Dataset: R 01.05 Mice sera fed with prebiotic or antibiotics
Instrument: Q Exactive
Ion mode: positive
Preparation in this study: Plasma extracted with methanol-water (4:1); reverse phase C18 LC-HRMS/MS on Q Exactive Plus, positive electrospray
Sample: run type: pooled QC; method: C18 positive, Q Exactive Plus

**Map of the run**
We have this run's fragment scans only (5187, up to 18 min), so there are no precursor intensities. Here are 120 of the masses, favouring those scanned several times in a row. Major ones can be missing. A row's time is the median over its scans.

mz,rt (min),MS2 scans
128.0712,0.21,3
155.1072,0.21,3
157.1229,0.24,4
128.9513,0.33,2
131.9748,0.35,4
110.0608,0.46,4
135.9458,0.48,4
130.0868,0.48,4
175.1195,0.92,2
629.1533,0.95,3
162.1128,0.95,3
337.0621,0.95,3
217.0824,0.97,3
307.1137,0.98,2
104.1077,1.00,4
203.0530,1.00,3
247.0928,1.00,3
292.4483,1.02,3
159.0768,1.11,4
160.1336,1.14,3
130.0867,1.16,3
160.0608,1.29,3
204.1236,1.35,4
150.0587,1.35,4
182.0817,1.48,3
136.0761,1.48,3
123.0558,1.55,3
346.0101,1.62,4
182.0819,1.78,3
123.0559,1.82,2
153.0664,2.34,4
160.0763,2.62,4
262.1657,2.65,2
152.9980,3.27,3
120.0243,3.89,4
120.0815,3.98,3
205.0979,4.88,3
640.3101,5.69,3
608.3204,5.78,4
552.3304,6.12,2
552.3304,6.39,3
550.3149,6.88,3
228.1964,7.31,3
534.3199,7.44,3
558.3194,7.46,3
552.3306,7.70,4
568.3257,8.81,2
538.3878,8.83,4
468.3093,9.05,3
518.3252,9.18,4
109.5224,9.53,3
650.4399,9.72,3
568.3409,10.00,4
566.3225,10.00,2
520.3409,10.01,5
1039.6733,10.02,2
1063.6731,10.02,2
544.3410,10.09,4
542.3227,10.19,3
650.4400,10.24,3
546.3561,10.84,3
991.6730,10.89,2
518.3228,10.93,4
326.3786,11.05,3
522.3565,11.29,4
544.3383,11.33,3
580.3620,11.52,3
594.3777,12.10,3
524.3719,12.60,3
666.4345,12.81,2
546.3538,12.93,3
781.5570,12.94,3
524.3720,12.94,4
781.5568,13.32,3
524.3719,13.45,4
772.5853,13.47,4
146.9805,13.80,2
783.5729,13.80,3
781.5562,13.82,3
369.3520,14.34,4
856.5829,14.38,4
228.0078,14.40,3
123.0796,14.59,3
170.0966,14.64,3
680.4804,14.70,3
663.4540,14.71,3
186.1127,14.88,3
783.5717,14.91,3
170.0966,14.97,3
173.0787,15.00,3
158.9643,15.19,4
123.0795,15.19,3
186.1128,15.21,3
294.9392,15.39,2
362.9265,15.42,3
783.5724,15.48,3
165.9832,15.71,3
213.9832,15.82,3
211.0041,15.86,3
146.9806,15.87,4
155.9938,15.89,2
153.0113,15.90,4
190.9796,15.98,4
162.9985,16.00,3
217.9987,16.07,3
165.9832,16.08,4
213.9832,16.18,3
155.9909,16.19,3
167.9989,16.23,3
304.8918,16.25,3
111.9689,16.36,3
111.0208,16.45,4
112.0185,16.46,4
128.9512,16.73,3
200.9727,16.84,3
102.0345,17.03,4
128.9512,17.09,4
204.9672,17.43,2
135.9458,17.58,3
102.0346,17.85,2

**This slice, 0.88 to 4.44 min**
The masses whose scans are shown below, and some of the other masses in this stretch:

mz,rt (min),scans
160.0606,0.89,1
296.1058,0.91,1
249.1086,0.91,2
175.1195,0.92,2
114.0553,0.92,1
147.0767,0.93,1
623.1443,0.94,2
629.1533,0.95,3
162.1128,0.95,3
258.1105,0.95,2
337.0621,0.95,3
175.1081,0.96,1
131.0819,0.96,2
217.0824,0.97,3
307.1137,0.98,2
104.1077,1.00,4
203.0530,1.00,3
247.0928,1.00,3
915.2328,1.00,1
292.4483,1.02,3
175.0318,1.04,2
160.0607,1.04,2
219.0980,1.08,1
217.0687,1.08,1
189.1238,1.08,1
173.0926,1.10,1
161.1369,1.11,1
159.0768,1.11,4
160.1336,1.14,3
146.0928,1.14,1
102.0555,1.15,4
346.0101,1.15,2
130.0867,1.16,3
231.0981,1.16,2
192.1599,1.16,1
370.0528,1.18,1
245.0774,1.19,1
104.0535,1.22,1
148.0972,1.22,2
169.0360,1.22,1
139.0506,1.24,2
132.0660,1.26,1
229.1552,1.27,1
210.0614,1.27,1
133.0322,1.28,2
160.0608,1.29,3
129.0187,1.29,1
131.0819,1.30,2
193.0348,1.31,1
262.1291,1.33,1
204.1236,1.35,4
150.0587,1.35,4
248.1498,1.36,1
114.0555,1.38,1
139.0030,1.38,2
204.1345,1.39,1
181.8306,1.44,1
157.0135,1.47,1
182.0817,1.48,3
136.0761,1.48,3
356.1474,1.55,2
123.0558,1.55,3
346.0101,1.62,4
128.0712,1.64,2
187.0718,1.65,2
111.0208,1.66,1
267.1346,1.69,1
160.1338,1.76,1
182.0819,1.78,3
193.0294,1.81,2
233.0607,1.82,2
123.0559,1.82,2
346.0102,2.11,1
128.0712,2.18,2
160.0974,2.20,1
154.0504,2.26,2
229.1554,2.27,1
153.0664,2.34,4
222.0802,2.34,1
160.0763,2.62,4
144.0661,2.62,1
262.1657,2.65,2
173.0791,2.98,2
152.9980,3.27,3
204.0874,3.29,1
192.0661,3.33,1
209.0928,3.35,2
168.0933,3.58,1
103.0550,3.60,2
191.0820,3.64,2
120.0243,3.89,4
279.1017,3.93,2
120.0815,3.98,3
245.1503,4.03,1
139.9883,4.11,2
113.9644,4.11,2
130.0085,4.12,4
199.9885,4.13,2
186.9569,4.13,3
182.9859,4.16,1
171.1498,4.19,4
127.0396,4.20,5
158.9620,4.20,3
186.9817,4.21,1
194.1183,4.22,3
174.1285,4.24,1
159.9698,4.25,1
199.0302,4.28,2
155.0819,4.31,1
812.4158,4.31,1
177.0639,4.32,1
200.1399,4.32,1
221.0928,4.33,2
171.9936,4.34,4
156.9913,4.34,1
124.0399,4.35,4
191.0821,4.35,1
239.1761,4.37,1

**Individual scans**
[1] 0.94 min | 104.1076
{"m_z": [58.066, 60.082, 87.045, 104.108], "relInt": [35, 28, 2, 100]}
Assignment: Best structure, with high confidence: Choline, C[N+](C)(C)CCO (C5H14NO, [M]+). Likely class: Organonitrogen compounds.
Structure candidates for C5H14NO [M]+, most likely first:
- Choline, C[N+](C)(C)CCO (92%)
- none of these (8%)
Annotated peaks:
- 104.108 precursor
- 60.082 C3H10N+ protonated trimethylamine
- 58.066 C3H8N+ dimethyliminium

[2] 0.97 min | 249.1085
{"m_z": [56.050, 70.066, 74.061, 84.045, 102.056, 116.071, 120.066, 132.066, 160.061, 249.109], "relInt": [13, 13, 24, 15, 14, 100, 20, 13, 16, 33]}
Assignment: Likely formula C9H16N2O6 ([M+H]+, ion C9H17N2O6+). Likely class: Carboxylic acids and derivatives.
Structure candidates for C9H16N2O6 [M+H]+, most likely first:
- 2-[2-[bis(carboxymethyl)amino]ethyl-methylamino]acetic acid, CN(CCN(CC(=O)O)CC(=O)O)CC(=O)O (49%)
- CC(NCCN(CC(=O)O)CC(=O)O)C(=O)O (in silico) (6%)
- none of these (45%)
Annotated peaks:
- 249.109 precursor
- 160.061 C6H10NO4+
- 132.066 C5H10NO3+
- 120.066 C4H10NO3+
- 116.071 C5H10NO2+
- 102.056 C4H8NO2+
- 84.045 C4H6NO+
- 74.061 C3H8NO+
- 70.066 C4H8N+
- 56.050 C3H6N+

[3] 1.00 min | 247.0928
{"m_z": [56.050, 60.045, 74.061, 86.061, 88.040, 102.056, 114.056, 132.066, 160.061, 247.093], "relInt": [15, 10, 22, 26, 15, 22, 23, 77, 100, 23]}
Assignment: The ion is C9H15N2O6+. Likely class: Carboxylic acids and derivatives.
Structure candidates, most likely first:
- O=C(O)CN(CO)CCN(CC(=O)O)CC(=O)O as [M+H-H2O]+ (17%)
- C=[N+](CCN(CC(=O)O)CC(=O)O)CC(=O)O as [M]+ (6%)
- none of these (77%)
Annotated peaks:
- 247.093 precursor
- 160.061 C6H10NO4+
- 132.066 C5H10NO3+
- 114.056 C5H8NO2+
- 102.056 C4H8NO2+
- 88.040 C3H6NO2+
- 86.061 C4H8NO+
- 74.061 C3H8NO+
- 60.045 C2H6NO+
- 56.050 C3H6N+

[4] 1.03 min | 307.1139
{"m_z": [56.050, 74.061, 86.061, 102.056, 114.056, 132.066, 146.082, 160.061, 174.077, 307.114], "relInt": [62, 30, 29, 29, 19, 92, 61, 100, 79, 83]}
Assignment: Likely formula C11H18N2O8 ([M+H]+, ion C11H19N2O8+). Likely class: Carboxylic acids and derivatives.
Structure candidates for C11H18N2O8 [M+H]+, most likely first:
- CC(C(=O)O)N(CCN(CC(=O)O)CC(=O)O)CC(=O)O (14%)
- COC(=O)CN(CCN(CC(=O)O)CC(=O)O)CC(=O)O (in silico) (4%)
- CC(CN(CC(=O)O)CC(=O)O)N(CC(=O)O)CC(=O)O (3%)
- none of these (79%)
Annotated peaks:
- 307.114 precursor
- 174.077 C7H12NO4+
- 160.061 C6H10NO4+
- 146.082 C6H12NO3+
- 132.066 C5H10NO3+
- 114.056 C5H8NO2+
- 102.056 C4H8NO2+
- 86.061 C4H8NO+
- 74.061 C3H8NO+
- 56.050 C3H6N+

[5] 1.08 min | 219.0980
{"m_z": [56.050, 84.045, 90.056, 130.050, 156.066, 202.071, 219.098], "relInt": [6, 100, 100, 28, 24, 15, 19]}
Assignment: Gamma-Glutamylalanine, C8H14N2O5, [M+H]+, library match (level 2). SMILES CC(NC(=O)CCC(N)C(=O)O)C(=O)O. Class: Organic acids and derivatives > Carboxylic acids and derivatives.
Annotated peaks:
- 219.098 precursor
- 202.071 C8H12NO5+
- 156.066 C7H10NO3+
- 130.050 C5H8NO3+
- 90.056 C3H8NO2+
- 84.045 C4H6NO+
- 56.050 C3H6N+

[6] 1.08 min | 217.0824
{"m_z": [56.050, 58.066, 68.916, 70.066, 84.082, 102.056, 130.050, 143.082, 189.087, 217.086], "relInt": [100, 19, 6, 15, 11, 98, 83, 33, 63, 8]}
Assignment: Likely formula C8H12N2O5 ([M+H]+, ion C8H13N2O5+). Likely class: Carboxylic acids and derivatives.
Structure candidates, most likely first:
- 2-[4-(carboxymethyl)-3-oxopiperazin-1-yl]acetic acid, O=C(O)CN1CCN(CC(=O)O)C(=O)C1 as [M+H]+ (29%)
- Ethylenediaminetriacetic acid, O=C(O)CNCCN(CC(=O)O)CC(=O)O as [M+H-H2O]+ (18%)
- none of these (53%)
Annotated peaks:
- 189.087 C7H13N2O4+
- 143.082 C6H11N2O2+
- 130.050 C5H8NO3+
- 102.056 C4H8NO2+
- 84.082 C5H10N+
- 70.066 C4H8N+
- 58.066 C3H8N+
- 56.050 C3H6N+

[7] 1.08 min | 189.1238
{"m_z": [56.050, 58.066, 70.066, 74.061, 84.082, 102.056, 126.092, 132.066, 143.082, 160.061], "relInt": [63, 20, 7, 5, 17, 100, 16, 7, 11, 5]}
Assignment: Likely formula C8H16N2O3 ([M+H]+, ion C8H17N2O3+). Likely class: Carboxylic acids and derivatives.
Annotated peaks:
- 143.082 C6H11N2O2+
- 132.066 C5H10NO3+
- 126.092 C7H12NO+
- 102.056 C4H8NO2+
- 84.082 C5H10N+
- 74.061 C3H8NO+
- 70.066 C4H8N+
- 58.066 C3H8N+
- 56.050 C3H6N+

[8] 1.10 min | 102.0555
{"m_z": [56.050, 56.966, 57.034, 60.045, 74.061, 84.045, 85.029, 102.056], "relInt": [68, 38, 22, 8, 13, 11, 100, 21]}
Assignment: The ion is C4H8NO2+.
Annotated peaks:
- 102.056 precursor
- 85.029 C4H5O2+
- 84.045 C4H6NO+
- 74.061 C3H8NO+
- 60.045 C2H6NO+
- 57.034 C3H5O+
- 56.050 C3H6N+

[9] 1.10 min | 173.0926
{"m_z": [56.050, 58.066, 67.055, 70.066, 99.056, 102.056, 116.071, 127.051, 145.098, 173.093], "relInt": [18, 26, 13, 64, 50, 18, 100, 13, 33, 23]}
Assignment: The ion is C7H13N2O3+. Likely class: Carboxylic acids and derivatives.
Structure candidates for C7H12N2O3 [M+H]+, most likely first:
- 2-(3-oxopiperazin-1-yl)propanoic acid, CC(C(=O)O)N1CCNC(=O)C1 (7%)
- Glycyl-L-proline, NCC(=O)N1CCCC1C(=O)O (3%)
- none of these (90%)
Annotated peaks:
- 173.093 precursor
- 145.098 C6H13N2O2+
- 127.051 C5H7N2O2+
- 116.071 C5H10NO2+
- 102.056 C4H8NO2+
- 99.056 C4H7N2O+
- 70.066 C4H8N+
- 67.055 C5H7+
- 58.066 C3H8N+
- 56.050 C3H6N+

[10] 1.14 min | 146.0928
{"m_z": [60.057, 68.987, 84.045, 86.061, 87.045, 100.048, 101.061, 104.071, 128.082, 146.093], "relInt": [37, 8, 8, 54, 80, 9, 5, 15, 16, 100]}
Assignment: C5H11N3O2, seen as [M+H]+. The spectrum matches 4-guanidinobutanoic acid, N=C(N)NCCCC(=O)O (MSI level 2). Compound class: Organic acids and derivatives / Carboxylic acids and derivatives.
Annotated peaks:
- 146.093 precursor
- 128.082 C5H10N3O+
- 104.071 C4H10NO2+
- 87.045 C4H7O2+ (piece *CCCC(=O)O)
- 86.061 C4H8NO+

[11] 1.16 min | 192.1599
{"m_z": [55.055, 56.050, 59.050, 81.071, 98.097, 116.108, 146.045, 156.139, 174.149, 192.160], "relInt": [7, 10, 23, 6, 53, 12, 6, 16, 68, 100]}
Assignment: C9H21NO3, seen as [M+H]+. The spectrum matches Triisopropanolamine, CC(O)CN(CC(C)O)CC(C)O (MSI level 2).
Annotated peaks:
- 192.160 precursor
- 174.149 C9H20NO2+
- 156.139 C9H18NO+
- 116.108 C6H14NO+
- 98.097 C6H12N+
- 81.071 C6H9+
- 59.050 C3H7O+
- 56.050 C3H6N+
- 55.055 C4H7+

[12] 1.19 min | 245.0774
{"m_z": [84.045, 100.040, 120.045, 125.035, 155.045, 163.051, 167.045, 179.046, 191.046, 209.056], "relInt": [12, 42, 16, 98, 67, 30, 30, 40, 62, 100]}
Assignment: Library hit: Pseudouridine; C9H12N2O6; [M+H]+; OCC1OC(c2cnc(O)nc2O)C(O)C1O. Compound class: Nucleosides, nucleotides, and analogues > Nucleoside and nucleotide analogues.
Annotated peaks:
- 191.046 C9H7N2O3+
- 179.046 C8H7N2O3+
- 167.045 C7H7N2O3+
- 163.051 C8H7N2O2+
- 155.045 C6H7N2O3+
- 125.035 C5H5N2O2+
- 120.045 C7H6NO+
- 100.040 C4H6NO2+
- 84.045 C4H6NO+

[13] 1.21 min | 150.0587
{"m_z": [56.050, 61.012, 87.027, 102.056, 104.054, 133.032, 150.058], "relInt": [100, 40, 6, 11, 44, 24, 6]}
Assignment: Neutral formula C5H11NO2S ([M+H]+); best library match Methionine, SMILES CSCCC(N)C(=O)O. Compound class: Organic acids and derivatives > Carboxylic acids and derivatives.
Annotated peaks:
- 150.058 precursor
- 133.032 C5H9O2S+
- 104.054 C4H10NS+
- 102.056 C4H8NO2+
- 87.027 C4H7S+
- 61.012 C2H5S+
- 56.050 C3H6N+

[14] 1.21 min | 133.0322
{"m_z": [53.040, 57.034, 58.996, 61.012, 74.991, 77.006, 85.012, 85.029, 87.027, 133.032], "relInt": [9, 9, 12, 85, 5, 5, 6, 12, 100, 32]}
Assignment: Elutes with scan 13, and together they fit one molecule, C5H11NO2S, as [M+H]+ there and [M+H-NH3]+ here. So this ion is probably C5H9O2S+.
Annotated peaks:
- 133.032 precursor
- 87.027 C4H7S+
- 85.029 C4H5O2+
- 85.012 C4H5S+
- 77.006 C2H5OS+
- 74.991 C2H3OS+
- 61.012 C2H5S+
- 58.996 C2H3S+
- 57.034 C3H5O+
- 53.040 C4H5+

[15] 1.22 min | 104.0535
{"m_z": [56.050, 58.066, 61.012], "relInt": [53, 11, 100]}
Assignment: The ion is C4H10NS+. May be an in-source fragment.
Annotated peaks:
- 61.012 C2H5S+
- 58.066 C3H8N+
- 56.050 C3H6N+

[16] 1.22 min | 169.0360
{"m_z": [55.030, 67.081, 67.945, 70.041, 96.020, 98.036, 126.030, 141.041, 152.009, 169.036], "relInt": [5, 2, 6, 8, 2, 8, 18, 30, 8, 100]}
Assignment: Uric acid, C5H4N4O3, [M+H]+, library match (level 2). SMILES c12[nH]c(=O)[nH]c(=O)c1[nH]c(=O)[nH]2. (Organoheterocyclic compounds / Imidazopyrimidines).
Annotated peaks:
- 169.036 precursor
- 141.041 C4H5N4O2+
- 126.030 C4H4N3O2+
- 98.036 C3H4N3O+
- 96.020 C3H2N3O+
- 55.030 C2H3N2+

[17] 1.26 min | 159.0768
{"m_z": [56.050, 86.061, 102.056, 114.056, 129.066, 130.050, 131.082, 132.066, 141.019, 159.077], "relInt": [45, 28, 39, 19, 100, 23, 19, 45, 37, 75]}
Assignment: The ion is C6H11N2O3+. Likely class: Carboxylic acids and derivatives.
Structure candidates for C6H10N2O3 [M+H]+, most likely first:
- 2-[cyanomethyl(2-hydroxyethyl)amino]acetic acid, N#CCN(CCO)CC(=O)O (19%)
- none of these (81%)
Annotated peaks:
- 159.077 precursor
- 132.066 C5H10NO3+
- 131.082 C5H11N2O2+
- 130.050 C5H8NO3+
- 129.066 C5H9N2O2+
- 114.056 C5H8NO2+
- 102.056 C4H8NO2+
- 86.061 C4H8NO+
- 56.050 C3H6N+

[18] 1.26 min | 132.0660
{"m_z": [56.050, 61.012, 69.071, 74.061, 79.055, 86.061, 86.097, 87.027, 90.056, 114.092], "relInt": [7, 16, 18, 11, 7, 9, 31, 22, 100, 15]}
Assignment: Likely formula C5H9NO3 ([M+H]+, ion C5H10NO3+). Likely class: Carboxylic acids and derivatives.
Structure candidates for C5H9NO3 [M+H]+, most likely first:
- N-acetylalanine, CC(=O)NC(C)C(=O)O (20%)
- none of these (80%)
Annotated peaks:
- 90.056 C3H8NO2+
- 86.061 C4H8NO+
- 74.061 C3H8NO+
- 56.050 C3H6N+

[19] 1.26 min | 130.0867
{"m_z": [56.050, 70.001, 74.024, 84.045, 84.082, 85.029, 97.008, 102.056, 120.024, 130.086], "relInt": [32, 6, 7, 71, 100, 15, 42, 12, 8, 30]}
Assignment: The ion is C6H12NO2+.
Structure candidates for C6H11NO2 [M+H]+, most likely first:
- Pipecolic acid, O=C(O)C1CCCCN1 (14%)
- 2-iminohexanoic acid, CCCCC(=N)C(=O)O (4%)
- 2-imino-3-methylpentanoic acid, CCC(C)C(=N)C(=O)O (3%)
- none of these (79%)
Annotated peaks:
- 130.086 precursor
- 102.056 C4H8NO2+
- 85.029 C4H5O2+
- 84.082 C5H10N+
- 84.045 C4H6NO+
- 74.024 C2H4NO2+
- 56.050 C3H6N+

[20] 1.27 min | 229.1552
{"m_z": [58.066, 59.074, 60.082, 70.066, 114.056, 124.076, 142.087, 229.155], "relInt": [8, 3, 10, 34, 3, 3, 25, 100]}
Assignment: The ion is C11H21N2O3+. Likely class: Carboxylic acids and derivatives.
Structure candidates for C11H20N2O3 [M]+, most likely first:
- Tmap, CC(C(=O)N1CCCC1C(=O)[O-])[N+](C)(C)C (61%)
- none of these (39%)
Annotated peaks:
- 229.155 precursor
- 142.087 C7H12NO2+
- 124.076 C7H10NO+
- 114.056 C5H8NO2+
- 70.066 C4H8N+
- 60.082 C3H10N+
- 58.066 C3H8N+

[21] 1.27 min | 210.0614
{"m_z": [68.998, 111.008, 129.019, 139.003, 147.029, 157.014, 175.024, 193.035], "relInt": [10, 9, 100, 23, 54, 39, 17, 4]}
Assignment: Level 2: Citric acid | C6H8O7 | [M+NH4]+ | O=C(O)CC(O)(CC(=O)O)C(=O)O. Belongs to Carboxylic acids and derivatives.
Annotated peaks:
- 193.035 C6H9O7+
- 175.024 C6H7O6+
- 157.014 C6H5O5+
- 147.029 C5H7O5+
- 129.019 C5H5O4+
- 111.008 C5H3O3+
- 68.998 C3HO2+

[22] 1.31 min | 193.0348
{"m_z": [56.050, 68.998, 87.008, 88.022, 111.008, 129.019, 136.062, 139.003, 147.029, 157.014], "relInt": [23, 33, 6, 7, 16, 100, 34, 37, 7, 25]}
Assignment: Comes out with scan 21, and the two masses fit one molecule, C6H8O7, as [M+NH4]+ there and [M+H]+ here. Likely Citric acid, O=C(O)CC(O)(CC(=O)O)C(=O)O (C6H8O7, [M+H]+). Likely class: Carboxylic acids and derivatives.
Structure candidates for C6H8O7 [M+H]+, most likely first:
- Citric acid, O=C(O)CC(O)(CC(=O)O)C(=O)O (72%)
- 2-[(3R)-3,5,5-trihydroxy-2-oxooxolan-3-yl]acetic acid, O=C(O)CC1(O)CC(O)(O)OC1=O (9%)
- 2-(dioxiran-3-ylmethyl)-2-hydroxybutanedioic acid, O=C(O)CC(O)(CC1OO1)C(=O)O (9%)
- none of these (10%)
Annotated peaks:
- 157.014 C6H5O5+
- 147.029 C5H7O5+
- 129.019 C5H5O4+
- 111.008 C5H3O3+
- 87.008 C3H3O3+
- 68.998 C3HO2+

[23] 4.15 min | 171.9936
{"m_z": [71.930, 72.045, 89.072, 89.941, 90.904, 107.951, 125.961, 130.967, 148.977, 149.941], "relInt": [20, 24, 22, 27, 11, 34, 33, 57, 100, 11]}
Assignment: Reads as inorganic or metal-containing ion.

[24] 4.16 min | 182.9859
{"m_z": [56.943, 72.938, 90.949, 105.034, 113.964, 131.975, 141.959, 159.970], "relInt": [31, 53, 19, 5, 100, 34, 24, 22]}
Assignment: Reads as inorganic or metal-containing ion.

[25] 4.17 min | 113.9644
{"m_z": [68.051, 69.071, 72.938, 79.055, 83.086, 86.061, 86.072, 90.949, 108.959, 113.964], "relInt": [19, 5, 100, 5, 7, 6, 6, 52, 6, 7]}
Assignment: Likely iron adduct ion: FeC2H4NO+.

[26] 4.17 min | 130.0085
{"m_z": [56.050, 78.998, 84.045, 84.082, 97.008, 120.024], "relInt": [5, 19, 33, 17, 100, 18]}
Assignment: Likely aluminium adduct ion: AlC3H5NO3+.

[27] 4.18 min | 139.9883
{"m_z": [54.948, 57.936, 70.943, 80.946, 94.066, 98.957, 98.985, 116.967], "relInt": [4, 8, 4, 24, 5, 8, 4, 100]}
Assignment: Reads as inorganic or metal-containing ion.

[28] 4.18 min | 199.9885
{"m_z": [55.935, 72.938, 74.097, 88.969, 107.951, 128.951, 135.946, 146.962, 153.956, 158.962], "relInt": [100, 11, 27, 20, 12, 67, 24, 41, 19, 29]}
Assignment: Reads as inorganic or metal-containing ion.

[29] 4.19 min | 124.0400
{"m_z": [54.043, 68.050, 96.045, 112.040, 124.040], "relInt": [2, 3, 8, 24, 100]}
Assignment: Likely formula C6H5NO2 ([M+H]+, ion C6H6NO2+). Likely class: Pyridines and derivatives.
Annotated peaks:
- 124.040 precursor
- 96.045 C5H6NO+
- 68.050 C4H6N+

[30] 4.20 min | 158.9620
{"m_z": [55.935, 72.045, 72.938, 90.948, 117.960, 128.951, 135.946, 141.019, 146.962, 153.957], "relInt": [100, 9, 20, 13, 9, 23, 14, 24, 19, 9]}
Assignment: Reads as salt cluster ion.

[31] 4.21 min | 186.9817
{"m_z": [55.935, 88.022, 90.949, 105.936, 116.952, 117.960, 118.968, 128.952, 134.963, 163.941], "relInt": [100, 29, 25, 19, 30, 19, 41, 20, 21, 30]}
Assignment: Reads as inorganic or metal-containing ion.

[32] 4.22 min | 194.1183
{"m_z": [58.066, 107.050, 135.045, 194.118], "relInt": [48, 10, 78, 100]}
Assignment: Tentatively (4-carboxyphenyl)methyl-trimethylazanium, C[N+](C)(C)Cc1ccc(C(=O)O)cc1 (C11H16NO2, [M]+).
Structure candidates for C11H16NO2 [M]+, most likely first:
- (4-carboxyphenyl)methyl-trimethylazanium, C[N+](C)(C)Cc1ccc(C(=O)O)cc1 (58%)
- (3-carboxyphenyl)methyl-trimethylazanium, C[N+](C)(C)Cc1cccc(C(=O)O)c1 (6%)
- none of these (36%)
Annotated peaks:
- 194.118 precursor
- 135.045 C8H7O2+
- 107.050 C7H7O+
- 58.066 C3H8N+

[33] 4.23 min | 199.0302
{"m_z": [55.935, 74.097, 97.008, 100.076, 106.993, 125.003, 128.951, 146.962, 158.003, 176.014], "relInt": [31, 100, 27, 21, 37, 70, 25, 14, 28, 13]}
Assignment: Not annotated.

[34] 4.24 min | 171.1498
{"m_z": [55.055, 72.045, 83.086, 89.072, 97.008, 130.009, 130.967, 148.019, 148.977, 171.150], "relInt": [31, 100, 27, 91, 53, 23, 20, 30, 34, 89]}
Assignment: Likely formula C9H18N2O ([M+H]+, ion C9H19N2O+).
Structure candidates for C9H18N2O [M+H]+, most likely first:
- 3-Cyclohexyl-1,1-dimethylurea, CN(C)C(=O)NC1CCCCC1 (37%)
- none of these (63%)
Annotated peaks:
- 171.150 precursor
- 89.072 C3H9N2O+
- 83.086 C6H11+
- 72.045 C3H6NO+
- 55.055 C4H7+

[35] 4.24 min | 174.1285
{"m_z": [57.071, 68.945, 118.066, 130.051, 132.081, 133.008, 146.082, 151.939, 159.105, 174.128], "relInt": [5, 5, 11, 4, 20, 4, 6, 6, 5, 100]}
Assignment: Likely formula C12H15N ([M+H]+, ion C12H16N+).
Structure candidates for C12H15N [M+H]+, most likely first:
- 2,2,4-Trimethyl-1,2-dihydroquinoline, CC1=CC(C)(C)Nc2ccccc21 (34%)
- none of these (66%)
Annotated peaks:
- 174.128 precursor
- 159.105 C11H13N+•
- 132.081 C9H10N+
- 118.066 C8H8N+
- 57.071 C4H9+

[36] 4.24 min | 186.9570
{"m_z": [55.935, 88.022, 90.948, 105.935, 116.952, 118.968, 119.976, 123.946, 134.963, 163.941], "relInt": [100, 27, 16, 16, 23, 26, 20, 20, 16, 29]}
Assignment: Reads as inorganic or metal-containing ion.

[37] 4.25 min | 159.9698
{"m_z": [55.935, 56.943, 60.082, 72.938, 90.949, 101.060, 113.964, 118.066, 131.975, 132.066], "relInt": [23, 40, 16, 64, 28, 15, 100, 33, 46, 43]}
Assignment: Reads as inorganic or metal-containing ion.

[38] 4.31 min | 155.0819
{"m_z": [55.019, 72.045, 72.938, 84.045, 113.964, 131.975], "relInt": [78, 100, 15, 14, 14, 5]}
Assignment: Likely N-N--Methylenebisacrylamide, C=CC(=O)NCNC(=O)C=C (C7H10N2O2, [M+H]+).
Structure candidates for C7H10N2O2 [M+H]+, most likely first:
- N-N--Methylenebisacrylamide, C=CC(=O)NCNC(=O)C=C (85%)
- N-[[(Z)-prop-1-enyl]carbamoyl]prop-2-enamide, C=CC(=O)NC(=O)NC=CC (3%)
- none of these (12%)
Annotated peaks:
- 84.045 C4H6NO+ (piece *CNC(=O)C=C)
- 72.045 C3H6NO+
- 55.019 C3H3O+

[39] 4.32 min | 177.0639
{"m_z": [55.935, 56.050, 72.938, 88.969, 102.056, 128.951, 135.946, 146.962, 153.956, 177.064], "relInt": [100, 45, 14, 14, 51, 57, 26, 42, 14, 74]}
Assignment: Comes out with scan 38, and together they fit one molecule, C7H10N2O2, as [M+H]+ there and [M+Na]+ here. So this ion is probably C7H10N2NaO2+.

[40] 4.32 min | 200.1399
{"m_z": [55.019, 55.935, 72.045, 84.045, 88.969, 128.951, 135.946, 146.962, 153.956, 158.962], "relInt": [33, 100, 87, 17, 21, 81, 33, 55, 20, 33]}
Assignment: Fragments with one fitting formula: 84.045 C4H6NO+, 72.045 C3H6NO+, 55.019 C3H3O+. Possible markers: 84.045 (glutamate or glutamine fragment).

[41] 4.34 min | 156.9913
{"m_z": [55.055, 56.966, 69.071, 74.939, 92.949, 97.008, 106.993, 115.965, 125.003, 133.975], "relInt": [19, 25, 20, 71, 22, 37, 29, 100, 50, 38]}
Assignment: Reads as inorganic or metal-containing ion.

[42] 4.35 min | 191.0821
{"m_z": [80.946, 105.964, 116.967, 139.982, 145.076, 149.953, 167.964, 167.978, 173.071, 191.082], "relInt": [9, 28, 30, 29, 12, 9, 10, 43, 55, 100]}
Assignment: The ion is C10H11N2O2+. This scan alone may not settle the call.

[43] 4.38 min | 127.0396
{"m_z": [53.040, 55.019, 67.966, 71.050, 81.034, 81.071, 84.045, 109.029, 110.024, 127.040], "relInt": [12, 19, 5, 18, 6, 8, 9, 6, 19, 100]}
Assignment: The ion is C6H7O3+. Likely class: Pyrans.
Annotated peaks:
- 127.040 precursor
- 109.029 C6H5O2+
- 81.034 C5H5O+
- 71.050 C4H7O+
- 55.019 C3H3O+
- 53.040 C4H5+

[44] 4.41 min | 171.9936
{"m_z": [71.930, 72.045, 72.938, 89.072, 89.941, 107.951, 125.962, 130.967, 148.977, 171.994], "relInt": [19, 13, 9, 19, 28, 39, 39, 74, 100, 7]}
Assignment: Reads as inorganic or metal-containing ion.

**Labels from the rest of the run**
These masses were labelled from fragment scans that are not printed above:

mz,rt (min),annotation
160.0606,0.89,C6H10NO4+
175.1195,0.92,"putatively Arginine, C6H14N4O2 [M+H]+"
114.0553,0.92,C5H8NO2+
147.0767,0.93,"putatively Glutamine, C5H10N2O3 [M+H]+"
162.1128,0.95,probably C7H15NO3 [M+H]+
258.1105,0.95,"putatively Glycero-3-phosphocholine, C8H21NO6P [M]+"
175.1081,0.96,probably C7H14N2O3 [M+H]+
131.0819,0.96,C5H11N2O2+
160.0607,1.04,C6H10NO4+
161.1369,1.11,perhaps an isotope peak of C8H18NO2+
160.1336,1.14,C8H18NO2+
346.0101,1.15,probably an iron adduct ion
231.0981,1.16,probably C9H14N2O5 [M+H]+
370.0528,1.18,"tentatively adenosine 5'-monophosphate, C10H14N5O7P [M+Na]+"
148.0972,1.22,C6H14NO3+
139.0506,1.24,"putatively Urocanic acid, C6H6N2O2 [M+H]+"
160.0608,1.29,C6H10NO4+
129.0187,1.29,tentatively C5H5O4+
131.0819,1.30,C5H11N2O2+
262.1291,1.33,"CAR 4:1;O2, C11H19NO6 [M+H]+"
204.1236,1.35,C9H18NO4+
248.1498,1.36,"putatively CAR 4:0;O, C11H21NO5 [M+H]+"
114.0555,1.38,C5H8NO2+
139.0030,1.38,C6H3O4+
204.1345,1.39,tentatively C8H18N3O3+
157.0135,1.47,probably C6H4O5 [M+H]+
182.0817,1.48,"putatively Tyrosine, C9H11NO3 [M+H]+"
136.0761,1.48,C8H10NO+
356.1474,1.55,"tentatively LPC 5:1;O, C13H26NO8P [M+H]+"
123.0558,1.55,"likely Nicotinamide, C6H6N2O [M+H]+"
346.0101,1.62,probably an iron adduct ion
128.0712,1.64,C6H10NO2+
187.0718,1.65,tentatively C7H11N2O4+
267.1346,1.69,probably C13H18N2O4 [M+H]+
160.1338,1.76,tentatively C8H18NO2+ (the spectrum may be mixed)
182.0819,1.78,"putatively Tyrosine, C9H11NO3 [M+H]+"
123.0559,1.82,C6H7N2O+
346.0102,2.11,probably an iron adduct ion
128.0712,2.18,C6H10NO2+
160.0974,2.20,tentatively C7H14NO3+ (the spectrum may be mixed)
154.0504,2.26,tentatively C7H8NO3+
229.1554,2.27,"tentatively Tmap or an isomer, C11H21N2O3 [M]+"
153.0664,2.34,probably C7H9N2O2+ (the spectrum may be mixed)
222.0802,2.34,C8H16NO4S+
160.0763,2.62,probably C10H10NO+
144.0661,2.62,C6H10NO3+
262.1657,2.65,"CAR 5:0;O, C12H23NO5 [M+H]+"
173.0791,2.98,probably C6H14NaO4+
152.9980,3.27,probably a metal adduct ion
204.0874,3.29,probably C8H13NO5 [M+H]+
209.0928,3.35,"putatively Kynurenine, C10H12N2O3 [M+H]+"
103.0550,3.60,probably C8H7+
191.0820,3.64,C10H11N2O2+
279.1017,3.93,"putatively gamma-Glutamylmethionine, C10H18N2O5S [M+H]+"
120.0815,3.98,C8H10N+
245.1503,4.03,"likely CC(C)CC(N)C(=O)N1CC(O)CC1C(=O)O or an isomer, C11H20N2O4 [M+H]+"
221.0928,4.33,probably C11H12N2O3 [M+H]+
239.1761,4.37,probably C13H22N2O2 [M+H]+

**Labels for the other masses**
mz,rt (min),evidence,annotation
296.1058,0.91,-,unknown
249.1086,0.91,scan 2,probably C9H16N2O6 [M+H]+
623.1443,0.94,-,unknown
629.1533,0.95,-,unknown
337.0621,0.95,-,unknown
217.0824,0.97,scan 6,probably C8H12N2O5 [M+H]+
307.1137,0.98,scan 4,probably C11H18N2O8 [M+H]+
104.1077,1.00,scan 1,"Choline, C5H14NO [M]+"
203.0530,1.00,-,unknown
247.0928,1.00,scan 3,C9H15N2O6+
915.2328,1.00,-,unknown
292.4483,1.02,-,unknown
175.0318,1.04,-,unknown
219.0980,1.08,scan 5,"putatively Gamma-Glutamylalanine, C8H14N2O5 [M+H]+"
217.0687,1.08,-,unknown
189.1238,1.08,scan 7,probably C8H16N2O3 [M+H]+
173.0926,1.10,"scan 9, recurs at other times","C7H13N2O3+ (perhaps background, or a peak's tail)"
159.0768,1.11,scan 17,C6H11N2O3+
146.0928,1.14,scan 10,"putatively 4-guanidinobutanoic acid, C5H11N3O2 [M+H]+"
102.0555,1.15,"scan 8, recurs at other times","C4H8NO2+ (perhaps background, or a peak's tail)"
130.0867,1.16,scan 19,C6H12NO2+
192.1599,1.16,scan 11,"putatively Triisopropanolamine, C9H21NO3 [M+H]+, usually a lab contaminant"
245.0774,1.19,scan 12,"putatively Pseudouridine, C9H12N2O6 [M+H]+"
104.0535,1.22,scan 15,C4H10NS+
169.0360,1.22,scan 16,"putatively Uric acid, C5H4N4O3 [M+H]+"
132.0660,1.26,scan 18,probably C5H9NO3 [M+H]+
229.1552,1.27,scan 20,C11H21N2O3+
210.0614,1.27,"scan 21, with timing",probably [M+NH4]+ of the molecule that gives 193.0348 (likely Citric acid)
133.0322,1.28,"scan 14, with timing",probably [M+H-NH3]+ of the molecule that gives 150.0587 (putatively Methionine)
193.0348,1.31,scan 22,"likely Citric acid, C6H8O7 [M+H]+"
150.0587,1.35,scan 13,"putatively Methionine, C5H11NO2S [M+H]+"
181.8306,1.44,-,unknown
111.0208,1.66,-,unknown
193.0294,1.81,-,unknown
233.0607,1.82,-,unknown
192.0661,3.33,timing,probably [M+H-NH3]+ of the molecule that gives 209.0928 (putatively Kynurenine)
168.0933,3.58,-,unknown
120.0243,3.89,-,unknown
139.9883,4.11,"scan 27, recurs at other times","probably an inorganic or metal-containing ion (perhaps background, or a peak's tail)"
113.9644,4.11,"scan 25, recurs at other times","probably an iron adduct ion (perhaps background, or a peak's tail)"
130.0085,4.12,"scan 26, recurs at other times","probably an aluminium adduct ion (perhaps background, or a peak's tail)"
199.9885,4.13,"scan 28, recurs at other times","probably an inorganic or metal-containing ion (perhaps background, or a peak's tail)"
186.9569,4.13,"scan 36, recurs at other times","probably an inorganic or metal-containing ion (perhaps background, or a peak's tail)"
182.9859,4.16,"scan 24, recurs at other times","probably an inorganic or metal-containing ion (perhaps background, or a peak's tail)"
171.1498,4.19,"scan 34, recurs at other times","probably C9H18N2O [M+H]+ (perhaps background, or a peak's tail)"
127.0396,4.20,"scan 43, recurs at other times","C6H7O3+ (perhaps background, or a peak's tail)"
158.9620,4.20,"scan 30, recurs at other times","probably a salt cluster ion (perhaps background, or a peak's tail)"
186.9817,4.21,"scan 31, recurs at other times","probably an inorganic or metal-containing ion (perhaps background, or a peak's tail)"
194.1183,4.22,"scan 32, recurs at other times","tentatively (4-carboxyphenyl)methyl-trimethylazanium, C11H16NO2 [M]+, usually a lab contaminant (perhaps background, or a peak's tail)"
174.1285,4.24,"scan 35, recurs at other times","probably C12H15N [M+H]+ (perhaps background, or a peak's tail)"
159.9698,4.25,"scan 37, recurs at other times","probably an inorganic or metal-containing ion (perhaps background, or a peak's tail)"
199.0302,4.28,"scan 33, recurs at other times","unknown (perhaps background, or a peak's tail)"
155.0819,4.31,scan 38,"likely N-N--Methylenebisacrylamide, C7H10N2O2 [M+H]+"
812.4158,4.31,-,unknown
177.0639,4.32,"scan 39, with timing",probably [M+Na]+ of the molecule that gives 155.0819 (likely N-N--Methylenebisacrylamide)
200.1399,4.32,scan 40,unknown
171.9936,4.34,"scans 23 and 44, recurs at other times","probably an inorganic or metal-containing ion (perhaps background, or a peak's tail)"
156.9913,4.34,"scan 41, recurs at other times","probably an inorganic or metal-containing ion (perhaps background, or a peak's tail)"
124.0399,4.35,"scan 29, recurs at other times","probably C6H5NO2 [M+H]+ (perhaps background, or a peak's tail)"
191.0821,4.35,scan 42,probably C10H11N2O2+

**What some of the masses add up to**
- At 1.31 min, 2 masses probably come from one molecule, likely Citric acid (C6H8O7): 193.0348 [M+H]+ and 210.0614 [M+NH4]+.
- At 1.35 min, 2 masses probably come from one molecule, putatively Methionine (C5H11NO2S): 150.0587 [M+H]+ and 133.0322 [M+H-NH3]+.
- At 3.35 min, 2 masses probably come from one molecule, putatively Kynurenine (C10H12N2O3): 209.0928 [M+H]+ and 192.0661 [M+H-NH3]+.
- At 4.31 min, 2 masses probably come from one molecule, likely N-N--Methylenebisacrylamide (C7H10N2O2): 155.0819 [M+H]+ and 177.0639 [M+Na]+.